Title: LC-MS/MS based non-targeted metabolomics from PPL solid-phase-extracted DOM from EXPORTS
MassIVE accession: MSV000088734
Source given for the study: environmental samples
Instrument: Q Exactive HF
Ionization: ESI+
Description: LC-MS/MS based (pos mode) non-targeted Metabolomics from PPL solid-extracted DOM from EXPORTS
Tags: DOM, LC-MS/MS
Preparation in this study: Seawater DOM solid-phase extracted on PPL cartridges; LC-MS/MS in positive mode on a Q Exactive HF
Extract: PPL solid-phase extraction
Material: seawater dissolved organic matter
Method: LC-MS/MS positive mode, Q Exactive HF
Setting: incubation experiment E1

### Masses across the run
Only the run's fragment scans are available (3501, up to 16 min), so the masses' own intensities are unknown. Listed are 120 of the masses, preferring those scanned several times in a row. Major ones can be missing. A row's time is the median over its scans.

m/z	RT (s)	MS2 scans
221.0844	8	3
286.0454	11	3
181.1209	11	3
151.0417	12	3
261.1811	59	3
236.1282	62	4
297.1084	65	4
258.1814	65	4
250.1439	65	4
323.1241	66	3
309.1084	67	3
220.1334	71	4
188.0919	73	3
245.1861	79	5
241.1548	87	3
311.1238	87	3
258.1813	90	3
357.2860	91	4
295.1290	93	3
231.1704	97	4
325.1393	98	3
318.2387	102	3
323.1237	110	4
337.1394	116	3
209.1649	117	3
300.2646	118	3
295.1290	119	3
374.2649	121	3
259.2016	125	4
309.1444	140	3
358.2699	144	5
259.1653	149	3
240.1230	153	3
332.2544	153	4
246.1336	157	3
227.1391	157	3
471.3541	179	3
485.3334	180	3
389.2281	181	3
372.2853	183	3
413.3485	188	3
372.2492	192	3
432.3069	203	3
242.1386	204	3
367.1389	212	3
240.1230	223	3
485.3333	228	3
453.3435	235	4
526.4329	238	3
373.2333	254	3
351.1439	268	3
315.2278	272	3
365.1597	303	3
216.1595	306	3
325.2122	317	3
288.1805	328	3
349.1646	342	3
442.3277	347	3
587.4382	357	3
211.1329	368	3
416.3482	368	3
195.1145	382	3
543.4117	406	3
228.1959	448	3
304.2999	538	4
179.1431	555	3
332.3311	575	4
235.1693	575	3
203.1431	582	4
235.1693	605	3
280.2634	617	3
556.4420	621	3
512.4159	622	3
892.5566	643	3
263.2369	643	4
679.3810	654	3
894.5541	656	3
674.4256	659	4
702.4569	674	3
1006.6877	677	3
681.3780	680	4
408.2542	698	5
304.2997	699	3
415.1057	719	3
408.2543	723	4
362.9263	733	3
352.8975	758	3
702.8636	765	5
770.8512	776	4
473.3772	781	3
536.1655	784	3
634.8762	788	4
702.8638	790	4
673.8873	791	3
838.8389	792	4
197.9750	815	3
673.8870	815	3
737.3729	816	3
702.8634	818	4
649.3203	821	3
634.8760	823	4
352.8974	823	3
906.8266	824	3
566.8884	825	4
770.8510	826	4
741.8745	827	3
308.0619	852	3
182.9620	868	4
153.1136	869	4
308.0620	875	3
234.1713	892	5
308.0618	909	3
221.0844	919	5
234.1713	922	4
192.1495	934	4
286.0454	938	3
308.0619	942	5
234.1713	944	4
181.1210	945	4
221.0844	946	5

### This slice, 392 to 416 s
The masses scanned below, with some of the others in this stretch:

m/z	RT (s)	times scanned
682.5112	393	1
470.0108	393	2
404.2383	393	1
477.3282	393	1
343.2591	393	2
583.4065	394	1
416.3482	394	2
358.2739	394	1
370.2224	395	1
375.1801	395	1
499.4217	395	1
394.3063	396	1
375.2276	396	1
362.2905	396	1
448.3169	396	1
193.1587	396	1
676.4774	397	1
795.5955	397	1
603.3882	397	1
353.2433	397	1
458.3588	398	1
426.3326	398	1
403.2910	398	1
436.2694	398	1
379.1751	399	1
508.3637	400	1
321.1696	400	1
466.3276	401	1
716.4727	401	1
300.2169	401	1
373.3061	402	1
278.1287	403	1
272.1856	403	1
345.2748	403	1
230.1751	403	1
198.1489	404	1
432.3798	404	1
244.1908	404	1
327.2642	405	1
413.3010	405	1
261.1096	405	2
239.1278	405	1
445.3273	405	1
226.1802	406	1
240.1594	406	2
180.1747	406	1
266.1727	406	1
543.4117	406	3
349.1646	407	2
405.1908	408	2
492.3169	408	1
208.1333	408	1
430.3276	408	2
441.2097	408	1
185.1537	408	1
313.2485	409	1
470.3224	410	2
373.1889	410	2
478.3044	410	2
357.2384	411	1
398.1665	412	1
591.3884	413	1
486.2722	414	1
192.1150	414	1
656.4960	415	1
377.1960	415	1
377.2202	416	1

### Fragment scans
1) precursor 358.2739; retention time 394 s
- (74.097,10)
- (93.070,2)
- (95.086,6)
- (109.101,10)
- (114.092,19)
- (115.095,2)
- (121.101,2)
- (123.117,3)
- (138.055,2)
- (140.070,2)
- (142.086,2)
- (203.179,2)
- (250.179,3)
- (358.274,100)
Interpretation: C23H36NO2+; most likely C23H35NO2 as [M+H]+. No structure assigned. Estimated probability 0.85.
Peaks:
74.097: C4H12N+
93.070: C7H9+
95.086: C7H11+
109.101: C8H13+
114.092: C6H12NO+
121.101: C9H13+
123.117: C9H15+
138.055: C7H8NO2+
140.070: C7H10NO2+
142.086: C7H12NO2+
203.179: C15H23+
358.274: C23H36NO2+ (precursor)

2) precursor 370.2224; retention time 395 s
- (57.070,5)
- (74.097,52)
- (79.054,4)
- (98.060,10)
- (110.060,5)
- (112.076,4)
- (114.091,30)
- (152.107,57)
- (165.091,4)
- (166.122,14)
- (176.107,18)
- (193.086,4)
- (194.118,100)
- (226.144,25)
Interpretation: Ion formula C19H32NO6+; adduct and structure open. Estimated probability 0.99.
Peaks:
57.070: C4H9+
74.097: C4H12N+
98.060: C5H8NO+
110.060: C6H8NO+
112.076: C6H10NO+
114.091: C6H12NO+
152.107: C9H14NO+
166.122: C10H16NO+
176.107: C11H14NO+
193.086: C11H13O3+
194.118: C11H16NO2+
226.144: C12H20NO3+

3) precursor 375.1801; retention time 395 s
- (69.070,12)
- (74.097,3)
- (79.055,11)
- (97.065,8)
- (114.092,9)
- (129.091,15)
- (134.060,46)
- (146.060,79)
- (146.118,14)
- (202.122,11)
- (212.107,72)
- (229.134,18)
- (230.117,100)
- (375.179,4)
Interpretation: Ion formula C21H27O6+; adduct and structure open. This scan alone may not settle the call. Some main peaks are unassigned, so the spectrum may be mixed.

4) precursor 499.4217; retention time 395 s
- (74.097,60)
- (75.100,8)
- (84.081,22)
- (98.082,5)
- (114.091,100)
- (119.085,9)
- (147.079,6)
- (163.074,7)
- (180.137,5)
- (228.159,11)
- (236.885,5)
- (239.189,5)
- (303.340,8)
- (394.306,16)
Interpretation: Formula candidates: C27H55N4O4+, score 0.58. Top candidate: [M+H]+ of C27H54N4O4. Under C27H55N4O4+: peaks explained: 228.159 C12H22NO3+, 119.085 C9H11+, 114.091 C6H12NO+, 84.081 C5H10N+, 74.097 C4H12N+.

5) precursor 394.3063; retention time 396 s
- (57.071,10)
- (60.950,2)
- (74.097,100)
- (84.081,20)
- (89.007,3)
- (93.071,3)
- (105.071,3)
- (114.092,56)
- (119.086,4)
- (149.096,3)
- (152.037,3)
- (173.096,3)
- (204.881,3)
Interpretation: Ion formula C22H40N3O3+; adduct and structure open. This scan alone may not settle the call. Estimated probability 0.90.
Peaks:
57.071: C4H9+
74.097: C4H12N+
84.081: C5H10N+
114.092: C6H12NO+

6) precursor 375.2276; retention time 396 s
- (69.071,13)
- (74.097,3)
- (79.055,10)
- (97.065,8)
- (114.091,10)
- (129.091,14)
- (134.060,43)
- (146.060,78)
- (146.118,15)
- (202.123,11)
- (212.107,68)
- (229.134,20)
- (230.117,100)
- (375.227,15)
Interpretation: C21H31N2O4+; most likely C21H30N2O4 as [M+H]+. No structure assigned. Estimated probability 0.95.
Peaks:
69.071: C5H9+
79.055: C6H7+
97.065: C6H9O+
114.091: C6H12NO+
129.091: C7H13O2+
134.060: C8H8NO+
146.060: C9H8NO+
146.118: C7H16NO2+
202.123: C13H16NO+
212.107: C14H14NO+
229.134: C14H17N2O+
230.117: C14H16NO2+
375.227: C21H31N2O4+ (precursor)

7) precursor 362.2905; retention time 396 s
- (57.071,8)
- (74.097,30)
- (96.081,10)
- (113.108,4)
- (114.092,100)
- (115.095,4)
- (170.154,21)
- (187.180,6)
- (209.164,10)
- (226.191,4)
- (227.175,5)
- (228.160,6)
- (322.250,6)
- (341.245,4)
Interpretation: Formula candidates: C19H40NO5+, score 0.58. Under C19H40NO5+: assigned product ions: 170.154 C10H20NO+, 57.071 C4H9+.

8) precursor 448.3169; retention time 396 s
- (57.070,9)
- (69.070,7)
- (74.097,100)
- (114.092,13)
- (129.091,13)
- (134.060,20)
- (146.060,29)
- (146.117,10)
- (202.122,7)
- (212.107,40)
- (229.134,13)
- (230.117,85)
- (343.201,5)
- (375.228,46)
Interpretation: Fragments with one fitting formula: 146.060 C9H8NO+, 129.091 C7H13O2+, 114.092 C6H12NO+, 74.097 C4H12N+, 69.070 C5H9+, 57.070 C4H9+.

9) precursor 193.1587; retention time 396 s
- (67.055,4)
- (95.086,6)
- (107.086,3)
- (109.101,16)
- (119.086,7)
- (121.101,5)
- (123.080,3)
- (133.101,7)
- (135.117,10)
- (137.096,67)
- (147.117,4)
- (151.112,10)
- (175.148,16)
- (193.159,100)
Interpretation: C13H21O+; most likely C13H20O as [M+H]+. No structure assigned. Estimated probability 0.79.
Chance of each structure for C13H20O [M+H]+:
Ionone, CC(=O)C=CC1C(C)=CCCC1(C)C 0.42
3,5,5-trimethyl-6-(2-methylprop-1-enyl)cyclohex-3-en-1-one, CC(C)=CC1C(=O)CC(C)=CC1(C)C 0.04
none of these 0.54
Peaks:
67.055: C5H7+
95.086: C7H11+ loss of C6H10O
107.086: C8H11+ loss of C5H10O
109.101: C8H13+ loss of C5H8O
119.086: C9H11+ loss of C4H10O
121.101: C9H13+ loss of C4H8O
123.080: C8H11O+ loss of C5H10
133.101: C10H13+ loss of C3H8O
135.117: C10H15+ loss of C3H6O
137.096: C9H13O+ loss of C4H8
147.117: C11H15+ loss of C2H6O
151.112: C10H15O+ loss of C3H6
175.148: C13H19+ loss of H2O
193.159: C13H21O+ (precursor)

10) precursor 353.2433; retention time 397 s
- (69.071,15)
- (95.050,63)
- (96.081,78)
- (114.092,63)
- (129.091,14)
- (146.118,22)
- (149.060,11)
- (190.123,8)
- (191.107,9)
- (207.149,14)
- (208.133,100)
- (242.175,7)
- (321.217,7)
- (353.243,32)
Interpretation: Ion formula C19H33N2O4+; adduct and structure open. Estimated probability 0.99. Class: Fatty Acyls.
Peaks:
69.071: C5H9+
95.050: C6H7O+
96.081: C6H10N+
114.092: C6H12NO+
129.091: C7H13O2+
146.118: C7H16NO2+
149.060: C9H9O2+
190.123: C12H16NO+
191.107: C12H15O2+
207.149: C12H19N2O+
208.133: C12H18NO2+
242.175: C13H24NO3+
353.243: C19H33N2O4+ (precursor)

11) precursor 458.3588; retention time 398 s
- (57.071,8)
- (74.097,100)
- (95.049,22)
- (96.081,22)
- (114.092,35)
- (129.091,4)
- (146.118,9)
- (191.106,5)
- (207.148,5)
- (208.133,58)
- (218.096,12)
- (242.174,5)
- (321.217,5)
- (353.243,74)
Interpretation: Fragments with one fitting formula: 146.118 C7H16NO2+, 114.092 C6H12NO+, 96.081 C6H10N+, 95.049 C6H7O+, 74.097 C4H12N+. Formula candidates: C24H48N3O5+, score 0.24.

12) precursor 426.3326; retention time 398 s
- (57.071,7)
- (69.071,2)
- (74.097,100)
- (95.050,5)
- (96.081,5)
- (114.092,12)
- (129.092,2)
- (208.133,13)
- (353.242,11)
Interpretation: Formula candidates: C23H44N3O4+, score 0.81. Top candidate: [M+H]+ of C23H43N3O4. Under C23H44N3O4+: assigned product ions: 208.133 C12H18NO2+, 114.092 C6H12NO+, 96.081 C6H10N+, 95.050 C6H7O+, 74.097 C4H12N+, 57.071 C4H9+.

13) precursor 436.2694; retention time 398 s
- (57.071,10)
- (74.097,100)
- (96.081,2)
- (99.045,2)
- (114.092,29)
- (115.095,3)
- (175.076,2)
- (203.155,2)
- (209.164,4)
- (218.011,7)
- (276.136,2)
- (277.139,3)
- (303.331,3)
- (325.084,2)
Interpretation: Fragments with one fitting formula: 114.092 C6H12NO+, 74.097 C4H12N+.

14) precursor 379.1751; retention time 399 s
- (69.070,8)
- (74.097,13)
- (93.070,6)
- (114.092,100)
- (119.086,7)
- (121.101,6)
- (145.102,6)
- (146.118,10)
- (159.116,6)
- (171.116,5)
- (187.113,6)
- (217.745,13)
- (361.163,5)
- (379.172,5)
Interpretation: Ion formula C20H27O7+; adduct and structure open. This scan alone may not settle the call. Some main peaks are unassigned, so the spectrum may be mixed.

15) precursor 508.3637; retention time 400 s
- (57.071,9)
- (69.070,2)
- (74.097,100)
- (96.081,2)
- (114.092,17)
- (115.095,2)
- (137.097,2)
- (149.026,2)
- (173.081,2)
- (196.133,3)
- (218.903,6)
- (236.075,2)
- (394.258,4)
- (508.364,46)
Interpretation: Formula candidates: C29H50NO6+, score 0.84. Top candidate: [M+H]+ of C29H49NO6. Under C29H50NO6+: fragment formulas: 114.092 C6H12NO+, 74.097 C4H12N+, 57.071 C4H9+.

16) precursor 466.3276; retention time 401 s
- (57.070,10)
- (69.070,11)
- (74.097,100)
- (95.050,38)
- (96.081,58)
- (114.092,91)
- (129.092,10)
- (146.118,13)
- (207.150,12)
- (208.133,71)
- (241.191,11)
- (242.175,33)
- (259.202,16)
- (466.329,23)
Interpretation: Formula C25H43N3O5 ([M+H]+), rings plus double bonds: 6. No structure assigned.
Peaks:
57.070: C4H9+
69.070: C5H9+
74.097: C4H12N+
95.050: C6H7O+
96.081: C6H10N+
114.092: C6H12NO+
129.092: C7H13O2+
146.118: C7H16NO2+
207.150: C12H19N2O+
208.133: C12H18NO2+
241.191: C13H25N2O2+
242.175: C13H24NO3+
259.202: C13H27N2O3+
466.329: C25H44N3O5+ (precursor)

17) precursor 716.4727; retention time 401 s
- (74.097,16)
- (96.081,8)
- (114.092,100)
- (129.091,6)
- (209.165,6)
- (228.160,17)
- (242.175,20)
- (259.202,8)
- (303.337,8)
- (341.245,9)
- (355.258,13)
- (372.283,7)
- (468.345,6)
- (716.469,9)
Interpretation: Fragments with one fitting formula: 114.092 C6H12NO+, 96.081 C6H10N+, 74.097 C4H12N+.

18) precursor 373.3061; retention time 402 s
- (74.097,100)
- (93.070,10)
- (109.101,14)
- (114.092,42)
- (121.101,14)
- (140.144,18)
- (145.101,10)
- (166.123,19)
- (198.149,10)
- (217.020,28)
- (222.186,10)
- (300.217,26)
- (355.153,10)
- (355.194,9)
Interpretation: Fragments with one fitting formula: 166.123 C10H16NO+, 145.101 C11H13+, 140.144 C9H18N+, 121.101 C9H13+, 114.092 C6H12NO+, 109.101 C8H13+, 93.070 C7H9+, 74.097 C4H12N+. Formula candidates: C20H41N2O4+, score 0.33.

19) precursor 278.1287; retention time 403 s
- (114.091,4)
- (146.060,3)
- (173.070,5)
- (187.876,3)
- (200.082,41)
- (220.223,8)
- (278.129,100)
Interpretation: Likely Coelenteramine, Nc1ncc(-c2ccc(O)cc2)nc1Cc1ccccc1 (C17H15N3O, [M+H]+). Estimated probability 0.82.
Chance of each structure for C17H15N3O [M+H]+:
Coelenteramine, Nc1ncc(-c2ccc(O)cc2)nc1Cc1ccccc1 0.82
none of these 0.18
Peaks:
146.060: C9H8NO+
200.082: C11H10N3O+ from *Cc1nc(-c2ccc(O)cc2)cnc1N
278.129: C17H16N3O+ (precursor)

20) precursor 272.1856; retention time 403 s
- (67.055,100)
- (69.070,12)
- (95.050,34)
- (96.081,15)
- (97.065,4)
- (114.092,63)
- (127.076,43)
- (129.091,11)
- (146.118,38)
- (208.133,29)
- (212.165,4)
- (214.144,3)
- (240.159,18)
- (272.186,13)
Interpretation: C14H26NO4+; most likely C14H25NO4 as [M+H]+. No structure assigned. Estimated probability 0.88. Class: Fatty Acyls.
Peaks:
67.055: C5H7+
69.070: C5H9+
95.050: C6H7O+
96.081: C6H10N+
97.065: C6H9O+
114.092: C6H12NO+
127.076: C7H11O2+
129.091: C7H13O2+
146.118: C7H16NO2+
208.133: C12H18NO2+
212.165: C12H22NO2+ loss of C2H4O2
240.159: C13H22NO3+ loss of CH4O
272.186: C14H26NO4+ (precursor)

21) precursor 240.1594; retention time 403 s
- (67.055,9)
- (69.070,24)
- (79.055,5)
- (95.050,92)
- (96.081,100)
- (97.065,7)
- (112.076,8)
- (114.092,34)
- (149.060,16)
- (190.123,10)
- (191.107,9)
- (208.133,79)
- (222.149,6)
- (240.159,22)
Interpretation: Ion formula C13H22NO3+; adduct and structure open. Estimated probability 1.00.
Peaks:
67.055: C5H7+
69.070: C5H9+
79.055: C6H7+
95.050: C6H7O+
96.081: C6H10N+
97.065: C6H9O+
112.076: C6H10NO+
114.092: C6H12NO+
190.123: C12H16NO+
191.107: C12H15O2+
208.133: C12H18NO2+ loss of CH4O
222.149: C13H20NO2+ loss of H2O
240.159: C13H22NO3+ (precursor)

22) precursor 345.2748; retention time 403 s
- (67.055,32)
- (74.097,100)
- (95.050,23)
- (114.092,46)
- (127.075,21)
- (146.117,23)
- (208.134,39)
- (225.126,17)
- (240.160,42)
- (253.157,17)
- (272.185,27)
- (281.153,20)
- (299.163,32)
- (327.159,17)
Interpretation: Tentative composition C18H37N2O4+.

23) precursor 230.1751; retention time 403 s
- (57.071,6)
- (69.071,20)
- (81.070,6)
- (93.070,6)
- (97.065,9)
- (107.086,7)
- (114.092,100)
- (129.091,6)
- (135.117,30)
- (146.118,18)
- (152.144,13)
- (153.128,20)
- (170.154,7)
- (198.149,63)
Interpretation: C12H24NO3+; most likely C12H23NO3 as [M+H]+. No structure assigned. Estimated probability 0.95. Class: Fatty Acyls.
Peaks:
57.071: C4H9+
69.071: C5H9+
81.070: C6H9+
93.070: C7H9+
97.065: C6H9O+
107.086: C8H11+
114.092: C6H12NO+
129.091: C7H13O2+
135.117: C10H15+
146.118: C7H16NO2+ loss of C5H8O
152.144: C10H18N+ loss of C2H6O3
153.128: C10H17O+ loss of C2H7NO2
170.154: C10H20NO+ loss of C2H4O2
198.149: C11H20NO2+ loss of CH4O

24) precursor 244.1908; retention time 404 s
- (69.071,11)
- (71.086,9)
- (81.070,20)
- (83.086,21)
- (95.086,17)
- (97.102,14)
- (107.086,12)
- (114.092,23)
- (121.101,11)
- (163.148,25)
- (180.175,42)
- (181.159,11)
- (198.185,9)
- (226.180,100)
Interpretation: C13H26NO3+; most likely C13H25NO3 as [M+H]+. No structure assigned. Estimated probability 0.98. Class: Fatty Acyls.
Chance of each structure for C13H25NO3 [M+H]+:
13-amino-13-oxotridecanoic acid, NC(=O)CCCCCCCCCCCC(=O)O (in silico) 0.21
none of these 0.79
Peaks:
69.071: C5H9+
71.086: C5H11+
81.070: C6H9+
83.086: C6H11+
95.086: C7H11+
97.102: C7H13+
107.086: C8H11+
114.092: C6H12NO+
121.101: C9H13+
163.148: C12H19+
180.175: C12H22N+ loss of CH2O2 + H2O
181.159: C12H21O+ loss of CH5NO2
198.185: C12H24NO+ loss of CH2O2
226.180: C13H24NO2+ loss of H2O

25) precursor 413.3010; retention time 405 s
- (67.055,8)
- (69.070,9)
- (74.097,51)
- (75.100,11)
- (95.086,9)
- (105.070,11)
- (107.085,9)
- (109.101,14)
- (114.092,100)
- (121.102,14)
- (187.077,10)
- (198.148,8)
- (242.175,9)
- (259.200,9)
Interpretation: Ion formula C22H41N2O5+; adduct and structure open. This scan alone may not settle the call. Estimated probability 0.93.
Peaks:
67.055: C5H7+
69.070: C5H9+
74.097: C4H12N+
95.086: C7H11+
105.070: C8H9+
107.085: C8H11+
109.101: C8H13+
114.092: C6H12NO+
121.102: C9H13+
187.077: C12H11O2+
242.175: C13H24NO3+

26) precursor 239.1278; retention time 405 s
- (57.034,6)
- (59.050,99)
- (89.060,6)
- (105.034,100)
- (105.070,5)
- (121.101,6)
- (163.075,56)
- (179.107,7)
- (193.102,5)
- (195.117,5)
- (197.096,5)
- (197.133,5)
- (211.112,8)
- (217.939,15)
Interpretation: C13H19O4+; most likely C13H18O4 as [M+H]+. No structure assigned. Estimated probability 0.94.
Chance of each structure for C13H18O4 [M+H]+:
2-[2-(2-methoxyethoxy)ethoxy]-1-phenylethanone, COCCOCCOCC(=O)c1ccccc1 0.14
1-(2-hydroxypropoxy)propan-2-yl benzoate, CC(O)COCC(C)OC(=O)c1ccccc1 0.09
none of these 0.77
Peaks:
57.034: C3H5O+
59.050: C3H7O+
89.060: C4H9O2+
105.034: C7H5O+
105.070: C8H9+
121.101: C9H13+
163.075: C10H11O2+ loss of C3H8O2
179.107: C11H15O2+ loss of C2H4O2

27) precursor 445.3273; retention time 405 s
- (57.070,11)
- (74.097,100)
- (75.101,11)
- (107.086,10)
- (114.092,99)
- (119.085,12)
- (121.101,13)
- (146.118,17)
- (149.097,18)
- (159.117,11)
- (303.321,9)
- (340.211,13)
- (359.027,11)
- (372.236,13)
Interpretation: Formula candidates: C23H45N2O6+, score 0.57. Top candidate: [M+H]+ of C23H44N2O6. Under C23H45N2O6+: assigned product ions: 159.117 C12H15+, 149.097 C10H13O+, 146.118 C7H16NO2+, 121.101 C9H13+, 119.085 C9H11+, 114.092 C6H12NO+, 107.086 C8H11+, 74.097 C4H12N+, 57.070 C4H9+.

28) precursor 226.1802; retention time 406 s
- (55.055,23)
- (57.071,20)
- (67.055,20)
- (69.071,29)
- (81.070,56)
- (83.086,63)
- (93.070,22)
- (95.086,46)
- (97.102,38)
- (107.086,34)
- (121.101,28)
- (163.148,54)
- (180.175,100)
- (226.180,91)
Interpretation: Comes out with scan 24, and the two masses fit one molecule, C13H25NO3, as [M+H]+ there and [M+H-H2O]+ here. So this ion is probably C13H24NO2+.
Peaks:
55.055: C4H7+
57.071: C4H9+
67.055: C5H7+
69.071: C5H9+
81.070: C6H9+
83.086: C6H11+
93.070: C7H9+
95.086: C7H11+
97.102: C7H13+
107.086: C8H11+
121.101: C9H13+
163.148: C12H19+ loss of CH5NO2
180.175: C12H22N+ loss of CH2O2
226.180: C13H24NO2+ (precursor)

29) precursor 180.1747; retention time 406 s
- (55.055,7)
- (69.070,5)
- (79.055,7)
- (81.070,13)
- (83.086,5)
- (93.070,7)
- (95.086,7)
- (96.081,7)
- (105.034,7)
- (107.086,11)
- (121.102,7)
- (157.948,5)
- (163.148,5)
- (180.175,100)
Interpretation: Ion formula C12H22N+; adduct and structure open. May be an in-source fragment. Estimated probability 1.00.
Peaks:
55.055: C4H7+
69.070: C5H9+
79.055: C6H7+
81.070: C6H9+ loss of C6H13N
83.086: C6H11+ loss of C6H11N
93.070: C7H9+ loss of C5H13N
95.086: C7H11+ loss of C5H11N
96.081: C6H10N+ loss of C6H12
107.086: C8H11+ loss of C4H11N
121.102: C9H13+ loss of C3H9N
163.148: C12H19+ loss of NH3
180.175: C12H22N+ (precursor)

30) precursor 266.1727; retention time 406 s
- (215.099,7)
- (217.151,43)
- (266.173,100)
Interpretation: Appears at about the same time as scan 24, and together they fit one molecule, C13H25NO3, as [M+H]+ there and [M+Na]+ here. The ion is then C13H25NNaO3+.

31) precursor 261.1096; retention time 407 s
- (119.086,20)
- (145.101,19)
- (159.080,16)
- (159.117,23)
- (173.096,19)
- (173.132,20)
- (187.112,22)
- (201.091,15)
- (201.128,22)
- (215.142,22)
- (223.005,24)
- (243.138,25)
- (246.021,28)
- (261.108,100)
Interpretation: Elutes with scan 26, and the two masses fit one molecule, C13H18O4, as [M+H]+ there and [M+Na]+ here. Without that clue: Fragments with one fitting formula: 159.117 C12H15+, 145.101 C11H13+, 119.086 C9H11+.

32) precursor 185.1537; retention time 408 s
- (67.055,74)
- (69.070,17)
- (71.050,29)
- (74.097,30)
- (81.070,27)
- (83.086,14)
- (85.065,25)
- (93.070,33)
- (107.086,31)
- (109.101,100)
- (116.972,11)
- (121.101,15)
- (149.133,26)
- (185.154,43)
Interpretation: C11H21O2+; most likely C11H20O2 as [M+H]+. No structure assigned. Estimated probability 0.92.
Peaks:
67.055: C5H7+
69.070: C5H9+
71.050: C4H7O+
81.070: C6H9+
83.086: C6H11+
85.065: C5H9O+
93.070: C7H9+
107.086: C8H11+
109.101: C8H13+ loss of C3H8O2
121.101: C9H13+
149.133: C11H17+ loss of 2 H2O
185.154: C11H21O2+ (precursor)

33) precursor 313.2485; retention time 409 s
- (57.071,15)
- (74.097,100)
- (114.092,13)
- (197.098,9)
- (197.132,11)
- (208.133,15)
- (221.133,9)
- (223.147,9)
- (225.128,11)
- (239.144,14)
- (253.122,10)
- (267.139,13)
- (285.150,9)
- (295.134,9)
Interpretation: Tentative composition C17H33N2O3+. This ion alone may not settle the call. Estimated probability 0.77.
Peaks:
57.071: C4H9+
74.097: C4H12N+
114.092: C6H12NO+

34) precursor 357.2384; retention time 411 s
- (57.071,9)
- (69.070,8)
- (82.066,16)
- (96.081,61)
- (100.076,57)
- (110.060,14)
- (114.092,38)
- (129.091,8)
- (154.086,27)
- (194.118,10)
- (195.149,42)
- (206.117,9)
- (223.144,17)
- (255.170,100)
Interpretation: C18H33N2O5+; most likely C18H32N2O5 as [M+H]+. No structure assigned. Estimated probability 0.95.
Peaks:
57.071: C4H9+
69.070: C5H9+
82.066: C5H8N+
96.081: C6H10N+
100.076: C5H10NO+
110.060: C6H8NO+
114.092: C6H12NO+
129.091: C7H13O2+
154.086: C8H12NO2+
194.118: C11H16NO2+
195.149: C11H19N2O+
223.144: C12H19N2O2+
255.170: C13H23N2O3+

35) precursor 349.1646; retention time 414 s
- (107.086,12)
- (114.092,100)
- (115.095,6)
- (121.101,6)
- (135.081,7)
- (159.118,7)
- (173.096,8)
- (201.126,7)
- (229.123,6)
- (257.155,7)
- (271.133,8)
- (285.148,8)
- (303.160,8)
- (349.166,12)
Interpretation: C19H25O6+; most likely C19H24O6 as [M+H]+. No structure assigned. Some main peaks are unassigned, so the spectrum may be mixed.

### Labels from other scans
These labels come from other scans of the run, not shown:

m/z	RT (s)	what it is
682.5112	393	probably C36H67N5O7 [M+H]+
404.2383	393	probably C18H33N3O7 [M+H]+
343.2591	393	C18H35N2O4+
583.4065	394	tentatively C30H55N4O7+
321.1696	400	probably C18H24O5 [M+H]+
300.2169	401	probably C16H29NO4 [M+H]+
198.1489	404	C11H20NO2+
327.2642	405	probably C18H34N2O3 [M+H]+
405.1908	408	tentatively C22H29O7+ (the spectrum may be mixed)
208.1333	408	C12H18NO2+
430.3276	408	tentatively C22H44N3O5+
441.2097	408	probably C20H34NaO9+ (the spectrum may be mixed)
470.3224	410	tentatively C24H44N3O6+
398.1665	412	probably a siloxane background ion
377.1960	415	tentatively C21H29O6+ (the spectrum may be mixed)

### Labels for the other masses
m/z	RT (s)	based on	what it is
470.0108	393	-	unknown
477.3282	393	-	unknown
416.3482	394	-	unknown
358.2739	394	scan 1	probably C23H35NO2 [M+H]+
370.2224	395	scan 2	C19H32NO6+
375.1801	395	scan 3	probably C21H27O6+ (the spectrum may be mixed)
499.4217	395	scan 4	unknown
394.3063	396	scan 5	probably C22H40N3O3+
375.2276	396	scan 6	probably C21H30N2O4 [M+H]+
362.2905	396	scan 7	unknown
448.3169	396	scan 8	unknown
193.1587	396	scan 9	probably C13H20O [M+H]+
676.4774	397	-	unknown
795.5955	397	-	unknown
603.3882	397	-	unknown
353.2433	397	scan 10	C19H33N2O4+
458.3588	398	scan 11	unknown
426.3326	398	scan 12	unknown
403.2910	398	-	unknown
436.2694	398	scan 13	unknown
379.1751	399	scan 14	probably C20H27O7+ (the spectrum may be mixed)
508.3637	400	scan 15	unknown
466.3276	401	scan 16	probably C25H43N3O5 [M+H]+
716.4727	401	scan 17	unknown
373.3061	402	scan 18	unknown
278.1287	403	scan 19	likely Coelenteramine, C17H15N3O [M+H]+
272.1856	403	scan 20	probably C14H25NO4 [M+H]+
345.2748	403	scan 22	tentatively C18H37N2O4+
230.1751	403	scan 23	probably C12H23NO3 [M+H]+
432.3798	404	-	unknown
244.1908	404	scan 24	probably C13H25NO3 [M+H]+
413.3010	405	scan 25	probably C22H41N2O5+
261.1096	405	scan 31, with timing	probably [M+Na]+ of the molecule that gives 239.1278 (C13H18O4)
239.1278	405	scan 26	probably C13H18O4 [M+H]+
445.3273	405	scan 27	unknown
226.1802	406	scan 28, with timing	probably [M+H-H2O]+ of the molecule that gives 244.1908 (C13H25NO3)
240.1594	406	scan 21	C13H22NO3+
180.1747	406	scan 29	C12H22N+
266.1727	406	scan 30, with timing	probably [M+Na]+ of the molecule that gives 244.1908 (C13H25NO3)
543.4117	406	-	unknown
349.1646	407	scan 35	probably C19H24O6 [M+H]+ (the spectrum may be mixed)
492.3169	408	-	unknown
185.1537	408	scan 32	probably C11H20O2 [M+H]+
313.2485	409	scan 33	tentatively C17H33N2O3+
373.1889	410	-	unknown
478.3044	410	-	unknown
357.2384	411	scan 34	probably C18H32N2O5 [M+H]+
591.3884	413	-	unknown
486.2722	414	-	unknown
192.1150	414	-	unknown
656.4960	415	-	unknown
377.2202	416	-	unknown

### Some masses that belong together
- At 404 s, 3 masses probably come from one molecule, C13H25NO3: 244.1908 [M+H]+, 266.1727 [M+Na]+ and 226.1802 [M+H-H2O]+.
- At 405 s, 2 masses probably come from one molecule, C13H18O4: 239.1278 [M+H]+ and 261.1096 [M+Na]+.